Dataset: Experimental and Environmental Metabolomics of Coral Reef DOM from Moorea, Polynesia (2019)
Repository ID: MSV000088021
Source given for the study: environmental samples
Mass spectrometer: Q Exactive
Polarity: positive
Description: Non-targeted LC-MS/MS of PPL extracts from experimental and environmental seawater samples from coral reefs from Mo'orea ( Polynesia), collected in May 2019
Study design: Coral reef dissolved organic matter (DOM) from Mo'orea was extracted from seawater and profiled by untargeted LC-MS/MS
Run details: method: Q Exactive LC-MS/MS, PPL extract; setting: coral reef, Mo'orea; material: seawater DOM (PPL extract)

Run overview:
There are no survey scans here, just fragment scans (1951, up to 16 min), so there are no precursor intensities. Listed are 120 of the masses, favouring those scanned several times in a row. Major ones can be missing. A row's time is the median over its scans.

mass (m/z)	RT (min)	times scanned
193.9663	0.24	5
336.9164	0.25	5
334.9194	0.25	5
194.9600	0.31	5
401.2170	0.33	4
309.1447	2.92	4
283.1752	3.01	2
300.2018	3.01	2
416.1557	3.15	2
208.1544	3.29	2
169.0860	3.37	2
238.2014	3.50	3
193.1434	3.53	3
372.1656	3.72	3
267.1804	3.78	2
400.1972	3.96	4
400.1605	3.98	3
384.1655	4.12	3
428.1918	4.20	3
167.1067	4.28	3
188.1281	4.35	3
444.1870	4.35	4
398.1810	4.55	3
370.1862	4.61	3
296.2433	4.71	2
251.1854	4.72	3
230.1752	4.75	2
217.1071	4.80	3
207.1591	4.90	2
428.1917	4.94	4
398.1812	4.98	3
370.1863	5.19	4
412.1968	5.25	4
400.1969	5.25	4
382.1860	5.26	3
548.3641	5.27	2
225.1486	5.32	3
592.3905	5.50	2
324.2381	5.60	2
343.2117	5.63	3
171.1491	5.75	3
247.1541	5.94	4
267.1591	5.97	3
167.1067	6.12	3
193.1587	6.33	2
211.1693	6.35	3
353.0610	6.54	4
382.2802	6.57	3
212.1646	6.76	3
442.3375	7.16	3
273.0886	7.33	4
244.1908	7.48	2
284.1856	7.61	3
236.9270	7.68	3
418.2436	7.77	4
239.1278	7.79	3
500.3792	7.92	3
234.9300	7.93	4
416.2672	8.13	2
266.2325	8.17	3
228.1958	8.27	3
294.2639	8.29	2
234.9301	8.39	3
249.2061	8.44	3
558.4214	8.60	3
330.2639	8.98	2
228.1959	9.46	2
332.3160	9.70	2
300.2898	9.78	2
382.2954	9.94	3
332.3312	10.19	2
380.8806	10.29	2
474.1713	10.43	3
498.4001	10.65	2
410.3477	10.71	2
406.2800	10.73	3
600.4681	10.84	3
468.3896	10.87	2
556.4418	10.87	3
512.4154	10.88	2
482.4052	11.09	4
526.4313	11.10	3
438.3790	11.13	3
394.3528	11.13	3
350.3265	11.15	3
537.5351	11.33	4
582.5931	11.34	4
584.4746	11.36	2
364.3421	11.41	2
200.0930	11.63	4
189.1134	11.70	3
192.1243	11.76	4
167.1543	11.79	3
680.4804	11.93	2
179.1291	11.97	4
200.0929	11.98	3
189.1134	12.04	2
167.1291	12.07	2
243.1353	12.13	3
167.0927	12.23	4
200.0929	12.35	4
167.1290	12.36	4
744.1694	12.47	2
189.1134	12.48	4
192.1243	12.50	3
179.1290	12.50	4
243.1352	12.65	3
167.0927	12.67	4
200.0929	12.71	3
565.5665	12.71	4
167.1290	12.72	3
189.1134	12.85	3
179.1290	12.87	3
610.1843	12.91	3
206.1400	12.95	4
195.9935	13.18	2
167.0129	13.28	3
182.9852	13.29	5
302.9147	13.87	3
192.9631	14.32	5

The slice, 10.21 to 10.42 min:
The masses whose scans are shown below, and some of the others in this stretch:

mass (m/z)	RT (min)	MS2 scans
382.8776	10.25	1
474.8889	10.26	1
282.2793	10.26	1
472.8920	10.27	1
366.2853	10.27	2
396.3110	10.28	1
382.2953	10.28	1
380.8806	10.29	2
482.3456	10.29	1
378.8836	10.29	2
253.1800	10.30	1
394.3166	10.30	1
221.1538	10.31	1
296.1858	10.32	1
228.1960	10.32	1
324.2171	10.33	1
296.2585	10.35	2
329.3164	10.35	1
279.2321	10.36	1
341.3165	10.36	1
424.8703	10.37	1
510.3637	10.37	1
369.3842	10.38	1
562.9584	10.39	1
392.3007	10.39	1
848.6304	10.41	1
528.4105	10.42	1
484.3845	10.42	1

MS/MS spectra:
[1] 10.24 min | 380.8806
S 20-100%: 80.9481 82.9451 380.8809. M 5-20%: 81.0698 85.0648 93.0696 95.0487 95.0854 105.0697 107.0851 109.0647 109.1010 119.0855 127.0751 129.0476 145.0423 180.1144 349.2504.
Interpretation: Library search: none. No formula scored well. Fragments with one fitting formula: 127.0751 C7H11O2+, 119.0855 C9H11+, 109.1010 C8H13+, 109.0647 C7H9O+, 105.0697 C8H9+, 95.0854 C7H11+, 95.0487 C6H7O+, 93.0696 C7H9+, 85.0648 C5H9O+, 81.0698 C6H9+.

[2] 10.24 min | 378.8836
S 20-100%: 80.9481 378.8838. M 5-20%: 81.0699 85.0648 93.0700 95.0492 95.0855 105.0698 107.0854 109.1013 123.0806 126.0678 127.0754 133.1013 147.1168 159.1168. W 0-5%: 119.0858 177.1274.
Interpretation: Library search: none. No formula scored well. Fragments with one fitting formula: 159.1168 C12H15+, 147.1168 C11H15+, 133.1013 C10H13+, 127.0754 C7H11O2+, 123.0806 C8H11O+, 109.1013 C8H13+, 107.0854 C8H11+, 105.0698 C8H9+, 95.0855 C7H11+, 95.0492 C6H7O+, 93.0700 C7H9+, 85.0648 C5H9O+, 81.0699 C6H9+.

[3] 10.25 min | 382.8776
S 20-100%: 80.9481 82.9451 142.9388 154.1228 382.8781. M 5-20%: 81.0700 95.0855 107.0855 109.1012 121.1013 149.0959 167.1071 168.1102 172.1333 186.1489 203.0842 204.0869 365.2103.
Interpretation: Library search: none. No formula scored well. Fragments with one fitting formula: 172.1333 C9H18NO2+, 167.1071 C10H15O2+, 154.1228 C9H16NO+, 149.0959 C10H13O+, 121.1013 C9H13+, 109.1012 C8H13+, 107.0855 C8H11+, 95.0855 C7H11+, 81.0700 C6H9+.

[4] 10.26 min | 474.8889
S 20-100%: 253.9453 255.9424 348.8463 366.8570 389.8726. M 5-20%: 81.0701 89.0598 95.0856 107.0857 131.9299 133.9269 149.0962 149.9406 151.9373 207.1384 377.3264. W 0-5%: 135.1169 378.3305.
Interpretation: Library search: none. No formula scored well. Fragments with one fitting formula: 149.0962 C10H13O+, 107.0857 C8H11+, 95.0856 C7H11+, 89.0598 C4H9O2+, 81.0701 C6H9+.

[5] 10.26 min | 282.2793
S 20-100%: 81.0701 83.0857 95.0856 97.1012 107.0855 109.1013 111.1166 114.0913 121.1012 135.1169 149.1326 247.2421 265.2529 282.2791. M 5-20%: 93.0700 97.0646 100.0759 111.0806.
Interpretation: Tentatively the lipid FA 18:1 amide (C18H35NO, [M+H]+). Estimated probability 0.63.
Annotated peaks:
- 282.2791: C18H36NO+ (precursor)
- 265.2529: C18H33O+ (NH3 lost)
- 247.2421: C18H31+ (H2O + NH3 lost)
- 149.1326: C11H17+
- 135.1169: C10H15+
- 121.1012: C9H13+
- 114.0913: C6H12NO+
- 111.1166: C8H15+
- 111.0806: C7H11O+
- 109.1013: C8H13+
- 107.0855: C8H11+
- 100.0759: C5H10NO+
- 97.1012: C7H13+
- 97.0646: C6H9O+
- 95.0856: C7H11+
- 93.0700: C7H9+
- 83.0857: C6H11+
- 81.0701: C6H9+

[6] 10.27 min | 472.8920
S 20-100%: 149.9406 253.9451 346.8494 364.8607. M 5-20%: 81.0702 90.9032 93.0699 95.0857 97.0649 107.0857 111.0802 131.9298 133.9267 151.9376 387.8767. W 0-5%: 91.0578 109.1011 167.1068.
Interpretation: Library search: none. No formula scored well. Fragments with one fitting formula: 111.0802 C7H11O+, 107.0857 C8H11+, 97.0649 C6H9O+, 95.0857 C7H11+, 93.0699 C7H9+, 81.0702 C6H9+.

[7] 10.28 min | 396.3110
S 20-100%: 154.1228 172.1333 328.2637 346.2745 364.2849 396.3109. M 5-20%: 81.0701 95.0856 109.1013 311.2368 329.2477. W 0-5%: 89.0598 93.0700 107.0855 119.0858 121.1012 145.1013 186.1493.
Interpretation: The ion is C23H42NO4+. Estimated probability 0.99.
Annotated peaks:
- 396.3109: C23H42NO4+ (precursor)
- 364.2849: C22H38NO3+ (CH4O lost)
- 346.2745: C22H36NO2+
- 329.2477: C22H33O2+
- 328.2637: C22H34NO+
- 311.2368: C22H31O+
- 186.1493: C10H20NO2+
- 172.1333: C9H18NO2+
- 154.1228: C9H16NO+
- 109.1013: C8H13+
- 107.0855: C8H11+
- 95.0856: C7H11+
- 81.0701: C6H9+

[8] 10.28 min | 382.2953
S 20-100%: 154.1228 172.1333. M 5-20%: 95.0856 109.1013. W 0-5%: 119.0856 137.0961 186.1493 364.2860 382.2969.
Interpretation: The ion is C22H40NO4+. Estimated probability 0.99.
Annotated peaks:
- 382.2969: C22H40NO4+ (precursor)
- 186.1493: C10H20NO2+
- 172.1333: C9H18NO2+
- 154.1228: C9H16NO+
- 109.1013: C8H13+
- 95.0856: C7H11+

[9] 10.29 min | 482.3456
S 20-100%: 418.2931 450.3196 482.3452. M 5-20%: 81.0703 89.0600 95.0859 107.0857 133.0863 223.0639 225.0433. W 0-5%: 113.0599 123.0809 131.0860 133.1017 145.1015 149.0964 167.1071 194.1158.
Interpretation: Ion formula probably C25H49NNaO6+. Another ion of the same compound would help confirm this. Estimated probability 0.77.
Annotated peaks:
- 482.3452: C25H49NNaO6+ (precursor)
- 450.3196: C24H45NNaO5+ (CH4O lost)
- 194.1158: C9H17NNaO2+
- 167.1071: C10H15O2+
- 107.0857: C8H11+
- 95.0859: C7H11+
- 81.0703: C6H9+

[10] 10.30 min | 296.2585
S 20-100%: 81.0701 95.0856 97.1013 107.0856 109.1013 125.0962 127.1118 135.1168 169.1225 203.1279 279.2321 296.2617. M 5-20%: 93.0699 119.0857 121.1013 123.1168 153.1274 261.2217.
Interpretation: The ion is C18H34NO2+. Estimated probability 0.98.
Annotated peaks:
- 296.2617: C18H34NO2+ (precursor)
- 279.2321: C18H31O2+ (NH3 lost)
- 261.2217: C18H29O+ (H2O + NH3 lost)
- 169.1225: C10H17O2+
- 153.1274: C10H17O+
- 135.1168: C10H15+
- 127.1118: C8H15O+
- 125.0962: C8H13O+
- 123.1168: C9H15+
- 121.1013: C9H13+
- 119.0857: C9H11+
- 109.1013: C8H13+
- 107.0856: C8H11+
- 97.1013: C7H13+
- 95.0856: C7H11+
- 93.0699: C7H9+
- 81.0701: C6H9+

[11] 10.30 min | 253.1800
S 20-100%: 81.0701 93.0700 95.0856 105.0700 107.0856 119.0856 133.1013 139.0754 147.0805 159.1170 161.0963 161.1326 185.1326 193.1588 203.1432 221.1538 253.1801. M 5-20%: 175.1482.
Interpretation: The ion is C15H25O3+. Estimated probability 1.00.
Annotated peaks:
- 253.1801: C15H25O3+ (precursor)
- 221.1538: C14H21O2+ (CH4O lost)
- 203.1432: C14H19O+
- 193.1588: C13H21O+ (C2H4O2 lost)
- 185.1326: C14H17+
- 175.1482: C13H19+ (C2H6O3 lost)
- 161.1326: C12H17+ (C3H8O3 lost)
- 159.1170: C12H15+
- 139.0754: C8H11O2+
- 133.1013: C10H13+
- 119.0856: C9H11+
- 107.0856: C8H11+
- 105.0700: C8H9+
- 95.0856: C7H11+
- 93.0700: C7H9+
- 81.0701: C6H9+

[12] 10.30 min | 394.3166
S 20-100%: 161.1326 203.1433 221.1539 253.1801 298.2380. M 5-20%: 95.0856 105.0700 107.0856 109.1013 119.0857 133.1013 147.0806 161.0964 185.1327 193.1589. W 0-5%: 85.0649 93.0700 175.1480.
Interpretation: Ion formula probably C20H44NO6+. Another ion of the same compound would help confirm this. Much of the strong signal is not assigned to this ion.

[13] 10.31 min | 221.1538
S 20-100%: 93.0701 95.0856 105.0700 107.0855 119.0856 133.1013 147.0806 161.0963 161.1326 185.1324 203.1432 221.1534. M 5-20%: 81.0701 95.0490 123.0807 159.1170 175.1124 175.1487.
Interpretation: The ion is C14H21O2+. Estimated probability 1.00.
Annotated peaks:
- 221.1534: C14H21O2+ (precursor)
- 203.1432: C14H19O+ (H2O lost)
- 185.1324: C14H17+ (2 H2O lost)
- 175.1487: C13H19+ (CH2O2 lost)
- 175.1124: C12H15O+ (C2H6O lost)
- 161.1326: C12H17+ (C2H4O2 lost)
- 161.0963: C11H13O+ (C3H8O lost)
- 159.1170: C12H15+ (C2H6O2 lost)
- 147.0806: C10H11O+ (C4H10O lost)
- 133.1013: C10H13+ (C4H8O2 lost)
- 123.0807: C8H11O+ (C6H10O lost)
- 119.0856: C9H11+
- 107.0855: C8H11+
- 105.0700: C8H9+
- 95.0856: C7H11+
- 95.0490: C6H7O+
- 93.0701: C7H9+
- 81.0701: C6H9+

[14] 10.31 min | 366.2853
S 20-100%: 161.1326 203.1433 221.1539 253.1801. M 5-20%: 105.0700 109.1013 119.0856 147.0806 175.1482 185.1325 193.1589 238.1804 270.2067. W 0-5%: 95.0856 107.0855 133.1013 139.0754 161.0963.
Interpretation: Ion formula probably C18H40NO6+. A better scan would help confirm this. Estimated probability 0.71.
Annotated peaks:
- 270.2067: C15H28NO3+
- 253.1801: C15H25O3+
- 193.1589: C13H21O+
- 185.1325: C14H17+
- 175.1482: C13H19+
- 161.1326: C12H17+
- 161.0963: C11H13O+
- 147.0806: C10H11O+
- 139.0754: C8H11O2+
- 133.1013: C10H13+
- 119.0856: C9H11+
- 109.1013: C8H13+
- 107.0855: C8H11+
- 105.0700: C8H9+
- 95.0856: C7H11+

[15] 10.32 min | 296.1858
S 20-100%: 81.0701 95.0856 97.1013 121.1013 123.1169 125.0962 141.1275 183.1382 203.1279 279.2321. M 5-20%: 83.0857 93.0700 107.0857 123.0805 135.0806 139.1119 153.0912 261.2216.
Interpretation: The ion is C16H26NO4+. Estimated probability 0.98.
Ranked candidates for C16H22O4 [M+NH4]+:
- 10-oxo-10-phenoxydecanoic acid, O=C(O)CCCCCCCCC(=O)Oc1ccccc1: 0.27
- bis(prop-1-ynyl) decanedioate, CC#COC(=O)CCCCCCCCC(=O)OC#CC: 0.06
- something else: 0.67
Annotated peaks:
- 203.1279: C10H19O4+ (C6H7N lost)
- 183.1382: C11H19O2+
- 153.0912: C9H13O2+
- 141.1275: C9H17O+
- 139.1119: C9H15O+
- 135.0806: C9H11O+
- 125.0962: C8H13O+
- 123.1169: C9H15+
- 123.0805: C8H11O+
- 121.1013: C9H13+
- 107.0857: C8H11+
- 97.1013: C7H13+
- 95.0856: C7H11+
- 93.0700: C7H9+
- 83.0857: C6H11+
- 81.0701: C6H9+

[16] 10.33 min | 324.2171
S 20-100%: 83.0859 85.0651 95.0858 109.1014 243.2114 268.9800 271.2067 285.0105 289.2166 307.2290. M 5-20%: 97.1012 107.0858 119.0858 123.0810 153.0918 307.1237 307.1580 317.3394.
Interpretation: Ion formula probably C18H30NO4+.

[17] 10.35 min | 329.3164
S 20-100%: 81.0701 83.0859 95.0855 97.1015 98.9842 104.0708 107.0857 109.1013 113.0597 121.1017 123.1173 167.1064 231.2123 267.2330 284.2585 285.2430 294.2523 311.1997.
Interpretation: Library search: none. No formula scored well. Neutral losses: C2H7N to 284.2585. Fragments with one fitting formula: 123.1173 C9H15+, 121.1017 C9H13+, 113.0597 C6H9O2+, 109.1013 C8H13+, 107.0857 C8H11+, 104.0708 C4H10NO2+, 97.1015 C7H13+, 95.0855 C7H11+, 83.0859 C6H11+, 81.0701 C6H9+.

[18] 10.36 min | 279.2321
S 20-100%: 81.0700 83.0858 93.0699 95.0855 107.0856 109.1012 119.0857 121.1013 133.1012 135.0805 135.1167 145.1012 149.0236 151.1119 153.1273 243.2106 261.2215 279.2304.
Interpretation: The ion is C18H31O2+. Estimated probability 1.00.
Annotated peaks:
- 279.2304: C18H31O2+ (precursor)
- 261.2215: C18H29O+ (H2O lost)
- 243.2106: C18H27+ (2 H2O lost)
- 153.1273: C10H17O+
- 151.1119: C10H15O+
- 145.1012: C11H13+
- 135.1167: C10H15+
- 135.0805: C9H11O+
- 133.1012: C10H13+
- 121.1013: C9H13+
- 119.0857: C9H11+
- 109.1012: C8H13+
- 107.0856: C8H11+
- 95.0855: C7H11+
- 93.0699: C7H9+
- 83.0858: C6H11+
- 81.0700: C6H9+

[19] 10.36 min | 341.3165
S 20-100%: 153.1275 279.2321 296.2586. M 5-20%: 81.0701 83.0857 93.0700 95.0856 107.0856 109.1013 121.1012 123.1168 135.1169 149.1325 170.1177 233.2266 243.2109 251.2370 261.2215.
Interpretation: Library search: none. Tentative formulas, best first: C20H41N2O2+ 0.30. Neutral losses: C2H7N to 296.2586. Fragments with one fitting formula: 170.1177 C9H16NO2+, 153.1275 C10H17O+, 149.1325 C11H17+, 135.1169 C10H15+, 123.1168 C9H15+, 121.1012 C9H13+, 109.1013 C8H13+, 107.0856 C8H11+, 95.0856 C7H11+, 93.0700 C7H9+, 83.0857 C6H11+, 81.0701 C6H9+.

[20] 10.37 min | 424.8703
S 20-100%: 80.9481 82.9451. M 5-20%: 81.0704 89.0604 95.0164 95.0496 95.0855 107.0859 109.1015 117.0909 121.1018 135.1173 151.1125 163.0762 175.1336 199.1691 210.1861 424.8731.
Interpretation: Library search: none. No formula scored well. Fragments with one fitting formula: 135.1173 C10H15+, 117.0909 C6H13O2+, 109.1015 C8H13+, 107.0859 C8H11+, 95.0855 C7H11+, 95.0496 C6H7O+, 81.0704 C6H9+.

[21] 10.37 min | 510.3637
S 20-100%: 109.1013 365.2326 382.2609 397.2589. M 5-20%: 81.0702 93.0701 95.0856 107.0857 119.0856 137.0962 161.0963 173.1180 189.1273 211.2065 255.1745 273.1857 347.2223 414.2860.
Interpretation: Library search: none. Tentative formulas, best first: C25H52NO9+ 0.23. Fragments with one fitting formula: 137.0962 C9H13O+, 119.0856 C9H11+, 109.1013 C8H13+, 107.0857 C8H11+, 95.0856 C7H11+, 93.0701 C7H9+, 81.0702 C6H9+.

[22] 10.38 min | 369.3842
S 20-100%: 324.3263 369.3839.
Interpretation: Likely Stearamidopropyl dimethylamine, CCCCCCCCCCCCCCCCCC(=O)NCCCN(C)C or a close isomer (C23H48N2O, [M+H]+). Estimated probability 0.81.
Annotated peaks:
- 369.3839: C23H49N2O+ (precursor)
- 324.3263: C21H42NO+ (C2H7N lost)

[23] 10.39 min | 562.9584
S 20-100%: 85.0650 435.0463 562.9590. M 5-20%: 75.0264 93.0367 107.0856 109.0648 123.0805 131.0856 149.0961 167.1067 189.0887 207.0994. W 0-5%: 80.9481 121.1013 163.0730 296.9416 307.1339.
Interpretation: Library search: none. No formula scored well. Fragments with one fitting formula: 167.1067 C10H15O2+, 149.0961 C10H13O+, 131.0856 C10H11+, 123.0805 C8H11O+, 109.0648 C7H9O+, 107.0856 C8H11+, 85.0650 C5H9O+.

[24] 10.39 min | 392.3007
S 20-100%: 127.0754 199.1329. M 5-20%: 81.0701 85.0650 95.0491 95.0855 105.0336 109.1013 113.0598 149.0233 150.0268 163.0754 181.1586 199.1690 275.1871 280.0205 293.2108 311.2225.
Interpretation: Ion formula probably C20H42NO6+. Estimated probability 0.85.
Annotated peaks:
- 311.2225: C18H31O4+
- 293.2108: C18H29O3+
- 199.1690: C12H23O2+
- 199.1329: C11H19O3+
- 181.1586: C12H21O+
- 163.0754: C10H11O2+
- 127.0754: C7H11O2+
- 113.0598: C6H9O2+
- 109.1013: C8H13+
- 105.0336: C7H5O+
- 95.0855: C7H11+
- 95.0491: C6H7O+
- 85.0650: C5H9O+
- 81.0701: C6H9+

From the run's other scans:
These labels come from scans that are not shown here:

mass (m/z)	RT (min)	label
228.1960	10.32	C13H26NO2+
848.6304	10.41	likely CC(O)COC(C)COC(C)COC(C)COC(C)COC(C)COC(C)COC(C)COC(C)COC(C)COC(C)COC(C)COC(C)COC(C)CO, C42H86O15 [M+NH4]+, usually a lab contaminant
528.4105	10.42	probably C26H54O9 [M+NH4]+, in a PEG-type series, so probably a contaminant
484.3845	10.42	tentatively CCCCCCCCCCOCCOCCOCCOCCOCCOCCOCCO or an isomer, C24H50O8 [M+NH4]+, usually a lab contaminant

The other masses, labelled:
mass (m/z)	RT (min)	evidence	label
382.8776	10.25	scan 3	no label
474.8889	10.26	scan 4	no label
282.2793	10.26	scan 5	tentatively FA 18:1 amide, C18H35NO [M+H]+, usually a lab contaminant
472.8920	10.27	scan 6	no label
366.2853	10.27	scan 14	tentatively C18H40NO6+
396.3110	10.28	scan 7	C23H42NO4+
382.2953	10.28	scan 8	C22H40NO4+
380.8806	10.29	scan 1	no label
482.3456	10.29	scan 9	tentatively C25H49NNaO6+
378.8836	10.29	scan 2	no label
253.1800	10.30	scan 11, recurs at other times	C15H25O3+ (perhaps background, or a peak's tail)
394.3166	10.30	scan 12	tentatively C20H44NO6+ (the spectrum may be mixed)
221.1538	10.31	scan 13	C14H21O2+
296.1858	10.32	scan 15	C16H26NO4+
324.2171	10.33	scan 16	tentatively C18H30NO4+
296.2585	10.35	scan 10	C18H34NO2+
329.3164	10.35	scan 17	no label
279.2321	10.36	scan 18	C18H31O2+
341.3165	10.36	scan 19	no label
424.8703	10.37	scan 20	no label
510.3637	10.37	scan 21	no label
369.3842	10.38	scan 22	likely Stearamidopropyl dimethylamine or an isomer, C23H48N2O [M+H]+, usually a lab contaminant
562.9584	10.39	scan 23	no label
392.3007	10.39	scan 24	tentatively C20H42NO6+